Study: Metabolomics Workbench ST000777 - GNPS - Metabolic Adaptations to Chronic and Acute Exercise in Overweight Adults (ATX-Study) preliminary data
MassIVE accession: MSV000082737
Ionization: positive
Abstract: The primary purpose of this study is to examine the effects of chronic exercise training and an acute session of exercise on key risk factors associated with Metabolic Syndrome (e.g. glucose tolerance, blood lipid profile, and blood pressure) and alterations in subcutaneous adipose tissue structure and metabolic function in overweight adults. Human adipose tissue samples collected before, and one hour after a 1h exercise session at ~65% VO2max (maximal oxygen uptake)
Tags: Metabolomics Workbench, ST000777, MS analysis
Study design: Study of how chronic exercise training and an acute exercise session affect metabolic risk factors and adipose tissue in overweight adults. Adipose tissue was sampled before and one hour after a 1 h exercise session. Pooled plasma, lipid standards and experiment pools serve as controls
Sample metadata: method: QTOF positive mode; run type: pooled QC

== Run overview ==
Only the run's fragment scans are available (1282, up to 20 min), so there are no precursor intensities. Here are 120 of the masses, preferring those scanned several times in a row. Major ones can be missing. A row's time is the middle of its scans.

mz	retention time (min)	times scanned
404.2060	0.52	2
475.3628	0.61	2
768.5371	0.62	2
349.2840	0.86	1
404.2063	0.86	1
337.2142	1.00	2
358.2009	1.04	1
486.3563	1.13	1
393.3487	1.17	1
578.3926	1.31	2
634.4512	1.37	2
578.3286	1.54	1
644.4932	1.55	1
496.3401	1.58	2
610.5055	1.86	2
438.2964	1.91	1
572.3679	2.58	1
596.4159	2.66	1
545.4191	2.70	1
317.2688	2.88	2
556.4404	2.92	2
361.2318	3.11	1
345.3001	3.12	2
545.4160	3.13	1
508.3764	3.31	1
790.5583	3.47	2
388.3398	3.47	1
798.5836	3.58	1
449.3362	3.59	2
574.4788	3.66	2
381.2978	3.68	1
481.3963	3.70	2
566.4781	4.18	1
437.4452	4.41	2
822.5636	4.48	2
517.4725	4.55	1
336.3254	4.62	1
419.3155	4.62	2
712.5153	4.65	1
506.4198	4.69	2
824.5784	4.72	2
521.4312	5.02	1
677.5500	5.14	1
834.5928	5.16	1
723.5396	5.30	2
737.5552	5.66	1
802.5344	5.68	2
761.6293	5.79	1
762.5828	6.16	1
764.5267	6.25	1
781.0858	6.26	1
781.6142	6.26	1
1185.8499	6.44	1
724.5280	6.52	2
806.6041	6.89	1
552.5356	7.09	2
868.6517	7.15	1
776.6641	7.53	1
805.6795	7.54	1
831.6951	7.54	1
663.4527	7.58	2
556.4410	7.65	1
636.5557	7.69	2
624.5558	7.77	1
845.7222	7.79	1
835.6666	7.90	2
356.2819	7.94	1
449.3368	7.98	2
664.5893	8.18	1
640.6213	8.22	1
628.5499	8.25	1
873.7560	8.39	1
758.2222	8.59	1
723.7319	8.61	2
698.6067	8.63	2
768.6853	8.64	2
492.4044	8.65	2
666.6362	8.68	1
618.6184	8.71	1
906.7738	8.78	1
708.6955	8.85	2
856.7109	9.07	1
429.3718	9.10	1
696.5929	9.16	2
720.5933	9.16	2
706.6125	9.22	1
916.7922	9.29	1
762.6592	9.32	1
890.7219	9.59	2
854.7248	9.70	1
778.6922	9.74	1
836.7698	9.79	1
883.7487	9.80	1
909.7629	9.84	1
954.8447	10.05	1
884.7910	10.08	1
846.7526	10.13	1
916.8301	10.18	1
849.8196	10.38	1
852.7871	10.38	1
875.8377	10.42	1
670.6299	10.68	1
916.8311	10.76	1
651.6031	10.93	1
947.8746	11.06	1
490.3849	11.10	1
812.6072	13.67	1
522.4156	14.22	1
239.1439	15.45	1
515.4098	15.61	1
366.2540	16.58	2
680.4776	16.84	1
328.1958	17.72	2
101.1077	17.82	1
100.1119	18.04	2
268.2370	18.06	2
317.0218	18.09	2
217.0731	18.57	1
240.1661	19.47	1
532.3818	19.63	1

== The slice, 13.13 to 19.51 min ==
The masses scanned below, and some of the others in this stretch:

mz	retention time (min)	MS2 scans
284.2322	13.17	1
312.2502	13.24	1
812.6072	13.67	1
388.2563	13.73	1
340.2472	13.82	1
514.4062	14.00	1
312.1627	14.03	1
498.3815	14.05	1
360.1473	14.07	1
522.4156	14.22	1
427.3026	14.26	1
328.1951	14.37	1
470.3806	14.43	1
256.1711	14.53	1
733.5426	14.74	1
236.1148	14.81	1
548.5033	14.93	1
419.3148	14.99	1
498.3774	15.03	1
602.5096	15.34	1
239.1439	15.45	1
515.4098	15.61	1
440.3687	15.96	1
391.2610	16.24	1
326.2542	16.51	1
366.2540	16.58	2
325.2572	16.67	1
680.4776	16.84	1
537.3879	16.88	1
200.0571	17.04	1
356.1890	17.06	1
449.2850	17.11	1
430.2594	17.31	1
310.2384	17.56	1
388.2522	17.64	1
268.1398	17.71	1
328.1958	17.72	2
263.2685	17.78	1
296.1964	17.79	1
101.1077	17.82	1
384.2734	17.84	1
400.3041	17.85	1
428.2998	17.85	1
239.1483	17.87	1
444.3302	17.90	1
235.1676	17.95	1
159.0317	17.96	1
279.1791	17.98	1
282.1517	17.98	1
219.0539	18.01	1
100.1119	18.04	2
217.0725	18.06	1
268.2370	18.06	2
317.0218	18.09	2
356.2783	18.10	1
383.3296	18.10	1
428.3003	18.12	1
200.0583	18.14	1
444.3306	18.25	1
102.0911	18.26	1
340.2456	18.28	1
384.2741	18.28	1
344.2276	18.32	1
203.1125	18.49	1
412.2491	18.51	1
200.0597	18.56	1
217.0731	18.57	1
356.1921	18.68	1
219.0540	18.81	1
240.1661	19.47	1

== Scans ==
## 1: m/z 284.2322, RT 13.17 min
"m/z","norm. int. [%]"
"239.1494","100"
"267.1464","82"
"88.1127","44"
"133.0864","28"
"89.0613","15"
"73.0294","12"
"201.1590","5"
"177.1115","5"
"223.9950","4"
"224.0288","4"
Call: Fragments with one fitting formula: 88.1127 C5H14N+, 73.0294 C3H5O2+.

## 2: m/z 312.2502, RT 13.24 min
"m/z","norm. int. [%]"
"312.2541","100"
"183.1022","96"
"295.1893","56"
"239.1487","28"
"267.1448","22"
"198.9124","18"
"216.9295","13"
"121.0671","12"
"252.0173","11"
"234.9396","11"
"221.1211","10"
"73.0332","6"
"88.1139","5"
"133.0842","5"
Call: Best ion formula, uncertain: C18H34NO3+.

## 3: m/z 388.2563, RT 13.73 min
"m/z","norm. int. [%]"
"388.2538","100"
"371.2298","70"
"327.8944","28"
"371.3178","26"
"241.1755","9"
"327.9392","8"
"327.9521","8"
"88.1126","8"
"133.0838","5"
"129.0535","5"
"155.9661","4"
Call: Tentatively Octaethylene glycol, OCCOCCOCCOCCOCCOCCOCCOCCO (C16H34O9, [M+NH4]+).

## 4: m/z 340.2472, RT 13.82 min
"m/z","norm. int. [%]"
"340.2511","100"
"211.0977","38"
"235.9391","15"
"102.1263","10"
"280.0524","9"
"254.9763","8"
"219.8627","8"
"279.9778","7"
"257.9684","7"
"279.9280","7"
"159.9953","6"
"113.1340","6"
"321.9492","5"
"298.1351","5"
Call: Best ion formula, uncertain: C19H34NO4+.

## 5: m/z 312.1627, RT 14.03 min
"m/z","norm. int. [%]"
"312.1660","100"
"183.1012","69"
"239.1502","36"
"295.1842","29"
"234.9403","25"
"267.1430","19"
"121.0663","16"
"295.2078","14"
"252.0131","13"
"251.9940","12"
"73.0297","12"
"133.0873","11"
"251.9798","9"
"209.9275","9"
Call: Losses from the precursor: CH3NO to 267.1430. Fragments with one fitting formula: 133.0873 C6H13O3+.

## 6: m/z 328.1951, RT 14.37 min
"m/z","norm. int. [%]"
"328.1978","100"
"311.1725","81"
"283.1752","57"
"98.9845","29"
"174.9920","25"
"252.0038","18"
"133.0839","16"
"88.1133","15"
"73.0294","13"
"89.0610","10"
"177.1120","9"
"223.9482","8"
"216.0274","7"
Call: [M+NH4]+ of C13H26O8; a weak lead is O=COCCOCCOCCOCCOCCOCCO or something close to it. (p = 0.52).
Assigned peaks: 73.0294 = C3H5O2+ | 89.0610 = C4H9O2+ | 177.1120 = C8H17O4+ | 283.1752 = C12H27O7+ | 311.1725 = C13H27O8+ | 328.1978 = C13H30NO8+ (precursor)
Possible structures for C13H26O8 [M+NH4]+ (probability): O=COCCOCCOCCOCCOCCOCCO 40% | something else 60%

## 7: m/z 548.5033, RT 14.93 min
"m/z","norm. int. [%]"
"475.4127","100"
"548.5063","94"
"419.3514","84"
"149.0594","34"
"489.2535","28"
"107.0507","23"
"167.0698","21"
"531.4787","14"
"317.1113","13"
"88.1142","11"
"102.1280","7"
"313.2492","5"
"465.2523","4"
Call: Losses from the precursor: NH3 to 531.4787. Fragments with one fitting formula: 102.1280 C6H16N+.

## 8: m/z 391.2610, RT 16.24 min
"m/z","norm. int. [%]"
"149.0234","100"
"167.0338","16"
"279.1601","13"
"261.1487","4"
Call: Tentative formulas, best first: C20H40O5P+, score 0.13.

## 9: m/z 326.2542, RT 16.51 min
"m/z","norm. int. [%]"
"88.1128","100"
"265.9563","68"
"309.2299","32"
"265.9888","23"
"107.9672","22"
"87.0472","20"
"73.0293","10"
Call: Losses from the precursor: NH3 to 309.2299. Fragments with one fitting formula: 88.1128 C5H14N+, 73.0293 C3H5O2+.

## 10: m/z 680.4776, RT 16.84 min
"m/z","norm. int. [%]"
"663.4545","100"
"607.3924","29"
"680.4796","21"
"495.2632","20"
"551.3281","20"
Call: [M+NH4]+ of C42H63O4P, probably Tris(2,4-di-tert-butylphenyl)phosphate, CC(C)(C)c1ccc(OP(=O)(Oc2ccc(C(C)(C)C)cc2C(C)(C)C)Oc2ccc(C(C)(C)C)cc2C(C)(C)C)c(C(C)(C)C)c1. (p = 0.73). Class: Organic phosphoric acids and derivatives.
Assigned peaks: 551.3281 = C34H48O4P+ | 607.3924 = C38H56O4P+ | 663.4545 = C42H64O4P+ | 680.4796 = C42H67NO4P+ (precursor)
Possible structures for C42H63O4P [M+NH4]+ (probability): Tris(2,4-di-tert-butylphenyl)phosphate, CC(C)(C)c1ccc(OP(=O)(Oc2ccc(C(C)(C)C)cc2C(C)(C)C)Oc2ccc(C(C)(C)C)cc2C(C)(C)C)c(C(C)(C)C)c1 73% | tris(3,5-ditert-butylphenyl) phosphate, CC(C)(C)c1cc(OP(=O)(Oc2cc(C(C)(C)C)cc(C(C)(C)C)c2)Oc2cc(C(C)(C)C)cc(C(C)(C)C)c2)cc(C(C)(C)C)c1 4% | something else 23%

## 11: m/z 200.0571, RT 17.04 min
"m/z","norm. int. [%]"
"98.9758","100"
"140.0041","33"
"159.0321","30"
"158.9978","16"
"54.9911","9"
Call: Reads as calcium adduct ion (CaC5H15NO3Na+). (p = 0.61)

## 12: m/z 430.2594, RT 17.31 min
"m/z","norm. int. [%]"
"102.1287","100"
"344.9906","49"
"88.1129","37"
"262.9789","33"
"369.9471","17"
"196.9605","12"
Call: Fragments with one fitting formula: 102.1287 C6H16N+, 88.1129 C5H14N+.

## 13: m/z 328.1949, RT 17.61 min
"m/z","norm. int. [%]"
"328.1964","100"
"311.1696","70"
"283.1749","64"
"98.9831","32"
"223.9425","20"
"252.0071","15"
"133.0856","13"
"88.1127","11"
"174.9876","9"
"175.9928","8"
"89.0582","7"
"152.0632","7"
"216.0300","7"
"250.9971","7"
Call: Losses from the precursor: NH3 to 311.1696, CH3NO to 283.1749. Fragments with one fitting formula: 88.1127 C5H14N+.

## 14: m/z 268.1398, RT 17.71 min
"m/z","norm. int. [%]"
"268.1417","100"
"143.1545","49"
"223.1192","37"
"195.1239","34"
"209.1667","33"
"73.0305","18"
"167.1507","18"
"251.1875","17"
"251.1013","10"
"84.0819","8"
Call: Losses from the precursor: CH3NO to 223.1192. Fragments with one fitting formula: 84.0819 C5H10N+.

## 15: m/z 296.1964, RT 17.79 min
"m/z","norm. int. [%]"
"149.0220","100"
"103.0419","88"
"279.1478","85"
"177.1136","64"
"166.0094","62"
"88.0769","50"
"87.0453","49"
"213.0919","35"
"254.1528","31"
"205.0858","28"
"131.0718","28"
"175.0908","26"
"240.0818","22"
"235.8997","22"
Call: Fragments with one fitting formula: 131.0718 C6H11O3+, 88.0769 C4H10NO+, 87.0453 C4H7O2+.

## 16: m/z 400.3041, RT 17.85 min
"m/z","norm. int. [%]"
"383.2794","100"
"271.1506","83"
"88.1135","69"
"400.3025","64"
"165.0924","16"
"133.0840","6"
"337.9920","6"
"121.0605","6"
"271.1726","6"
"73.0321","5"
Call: Losses from the precursor: NH3 to 383.2794. Fragments with one fitting formula: 165.0924 C10H13O2+.

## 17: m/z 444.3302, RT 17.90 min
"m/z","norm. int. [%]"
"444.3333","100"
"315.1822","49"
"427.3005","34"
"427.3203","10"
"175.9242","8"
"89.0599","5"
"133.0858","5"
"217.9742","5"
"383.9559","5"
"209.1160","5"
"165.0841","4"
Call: Tentatively CC(C)(C)CC(C)(C)c1ccc(OCCOCCOCCOCCOCCO)cc1 (C24H42O6, [M+NH4]+). This scan alone may not settle the call. (p = 0.60).
Assigned peaks: 315.1822 = C16H27O6+ | 444.3333 = C24H46NO6+ (precursor)
Possible structures for C24H42O6 [M+NH4]+ (probability): CC(C)(C)CC(C)(C)c1ccc(OCCOCCOCCOCCOCCO)cc1 60% | something else 40%

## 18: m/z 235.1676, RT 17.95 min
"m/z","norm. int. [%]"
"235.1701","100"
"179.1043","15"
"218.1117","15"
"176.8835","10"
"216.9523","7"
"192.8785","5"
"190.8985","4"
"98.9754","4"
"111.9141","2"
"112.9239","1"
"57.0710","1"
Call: Ion formula C15H23O2+; adduct and structure open. This scan alone may not settle the call.

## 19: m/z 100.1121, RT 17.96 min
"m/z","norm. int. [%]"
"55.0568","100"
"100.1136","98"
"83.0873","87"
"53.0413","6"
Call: Ion formula C6H14N+; adduct and structure open. This scan alone may not settle the call.

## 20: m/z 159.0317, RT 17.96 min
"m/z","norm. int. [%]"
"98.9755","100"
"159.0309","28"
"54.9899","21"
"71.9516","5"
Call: Reads as inorganic or metal-containing ion. (p = 0.80)

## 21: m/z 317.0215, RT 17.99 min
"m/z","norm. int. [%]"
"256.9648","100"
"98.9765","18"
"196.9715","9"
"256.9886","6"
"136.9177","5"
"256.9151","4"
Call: Reads as inorganic or metal-containing ion. (p = 0.80)

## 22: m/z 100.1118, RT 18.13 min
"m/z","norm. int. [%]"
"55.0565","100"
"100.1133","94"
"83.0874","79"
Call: Best ion formula, uncertain: C6H14N+. This scan alone may not settle the call.

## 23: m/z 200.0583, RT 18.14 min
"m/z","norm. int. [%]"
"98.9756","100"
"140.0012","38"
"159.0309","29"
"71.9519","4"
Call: Reads as calcium adduct ion (CaC7H14NO3+). (p = 0.58)

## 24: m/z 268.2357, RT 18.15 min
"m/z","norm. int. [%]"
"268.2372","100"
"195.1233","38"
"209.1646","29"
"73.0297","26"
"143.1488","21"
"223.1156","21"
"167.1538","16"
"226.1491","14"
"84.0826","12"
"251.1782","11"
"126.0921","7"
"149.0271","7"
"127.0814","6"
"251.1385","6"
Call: Losses from the precursor: C3H9N to 209.1646.

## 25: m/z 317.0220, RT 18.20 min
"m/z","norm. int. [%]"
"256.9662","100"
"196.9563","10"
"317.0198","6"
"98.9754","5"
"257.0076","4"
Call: Reads as inorganic or metal-containing ion. (p = 0.80)

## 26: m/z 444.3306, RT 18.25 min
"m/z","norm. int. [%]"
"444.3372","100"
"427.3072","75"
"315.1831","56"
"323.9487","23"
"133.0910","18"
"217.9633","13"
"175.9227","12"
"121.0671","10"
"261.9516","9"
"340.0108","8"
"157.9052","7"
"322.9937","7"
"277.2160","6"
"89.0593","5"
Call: Losses from the precursor: NH3 to 427.3072. Fragments with one fitting formula: 89.0593 C4H9O2+.

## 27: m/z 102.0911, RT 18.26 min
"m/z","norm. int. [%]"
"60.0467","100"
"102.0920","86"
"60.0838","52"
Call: Best ion formula, uncertain: C5H12NO+.

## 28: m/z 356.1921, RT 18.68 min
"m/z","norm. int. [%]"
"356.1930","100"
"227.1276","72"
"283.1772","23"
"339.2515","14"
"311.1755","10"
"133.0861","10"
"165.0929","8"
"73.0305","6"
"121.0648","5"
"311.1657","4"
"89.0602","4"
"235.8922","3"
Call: Fragments with one fitting formula: 89.0602 C4H9O2+. Tentative formulas, best first: C14H30NO9+, score 0.19.

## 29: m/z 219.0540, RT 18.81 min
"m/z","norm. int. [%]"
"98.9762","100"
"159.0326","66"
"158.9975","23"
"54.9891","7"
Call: Reads as metal adduct ion. (p = 0.60)

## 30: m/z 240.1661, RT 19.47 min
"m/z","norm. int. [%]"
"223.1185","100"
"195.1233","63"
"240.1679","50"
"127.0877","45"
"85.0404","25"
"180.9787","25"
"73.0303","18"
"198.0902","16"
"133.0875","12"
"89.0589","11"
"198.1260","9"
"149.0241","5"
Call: Not annotated.

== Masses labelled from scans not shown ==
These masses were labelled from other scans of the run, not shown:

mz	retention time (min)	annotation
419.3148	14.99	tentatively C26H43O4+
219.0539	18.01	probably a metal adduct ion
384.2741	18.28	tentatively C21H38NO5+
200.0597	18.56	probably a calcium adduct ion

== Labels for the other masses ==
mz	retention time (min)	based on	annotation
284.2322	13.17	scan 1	no label
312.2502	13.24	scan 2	tentatively C18H34NO3+
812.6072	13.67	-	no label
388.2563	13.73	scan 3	tentatively Octaethylene glycol, C16H34O9 [M+NH4]+, usually a lab contaminant
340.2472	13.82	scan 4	tentatively C19H34NO4+
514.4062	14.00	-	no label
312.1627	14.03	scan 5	no label
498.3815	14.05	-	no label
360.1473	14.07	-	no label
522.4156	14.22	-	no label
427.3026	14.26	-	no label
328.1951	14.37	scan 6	tentatively O=COCCOCCOCCOCCOCCOCCO or an isomer, C13H26O8 [M+NH4]+, usually a lab contaminant
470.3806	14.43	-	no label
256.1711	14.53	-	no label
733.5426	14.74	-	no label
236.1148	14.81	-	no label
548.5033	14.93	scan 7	no label
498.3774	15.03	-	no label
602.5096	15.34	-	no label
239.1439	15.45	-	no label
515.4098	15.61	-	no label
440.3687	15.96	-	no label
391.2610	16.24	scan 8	no label
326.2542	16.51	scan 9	no label
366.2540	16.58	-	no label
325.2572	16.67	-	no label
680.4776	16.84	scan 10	likely Tris(2,4-di-tert-butylphenyl)phosphate, C42H63O4P [M+NH4]+, usually a lab contaminant
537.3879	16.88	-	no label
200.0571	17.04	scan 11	probably a calcium adduct ion
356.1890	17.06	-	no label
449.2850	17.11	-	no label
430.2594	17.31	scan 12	no label
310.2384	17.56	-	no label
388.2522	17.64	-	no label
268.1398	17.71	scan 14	no label
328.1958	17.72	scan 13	no label
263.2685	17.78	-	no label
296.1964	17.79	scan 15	no label
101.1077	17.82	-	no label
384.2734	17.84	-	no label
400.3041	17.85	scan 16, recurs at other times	no label (perhaps background, or a peak's tail)
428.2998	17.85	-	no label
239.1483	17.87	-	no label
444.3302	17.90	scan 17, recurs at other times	tentatively CC(C)(C)CC(C)(C)c1ccc(OCCOCCOCCOCCOCCO)cc1, C24H42O6 [M+NH4]+, usually a lab contaminant (perhaps background, or a peak's tail)
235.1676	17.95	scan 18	probably C15H23O2+
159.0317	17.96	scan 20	probably an inorganic or metal-containing ion
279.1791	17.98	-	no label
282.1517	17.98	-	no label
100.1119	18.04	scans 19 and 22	probably C6H14N+
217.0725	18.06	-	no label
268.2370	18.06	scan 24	no label
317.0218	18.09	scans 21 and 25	probably an inorganic or metal-containing ion
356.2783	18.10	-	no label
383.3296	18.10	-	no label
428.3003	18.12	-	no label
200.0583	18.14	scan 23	probably a calcium adduct ion
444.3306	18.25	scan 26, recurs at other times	no label (perhaps background, or a peak's tail)
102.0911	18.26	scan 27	tentatively C5H12NO+
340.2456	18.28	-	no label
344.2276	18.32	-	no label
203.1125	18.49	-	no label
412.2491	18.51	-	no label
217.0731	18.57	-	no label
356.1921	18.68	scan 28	no label
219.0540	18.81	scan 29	probably a metal adduct ion
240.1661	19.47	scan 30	no label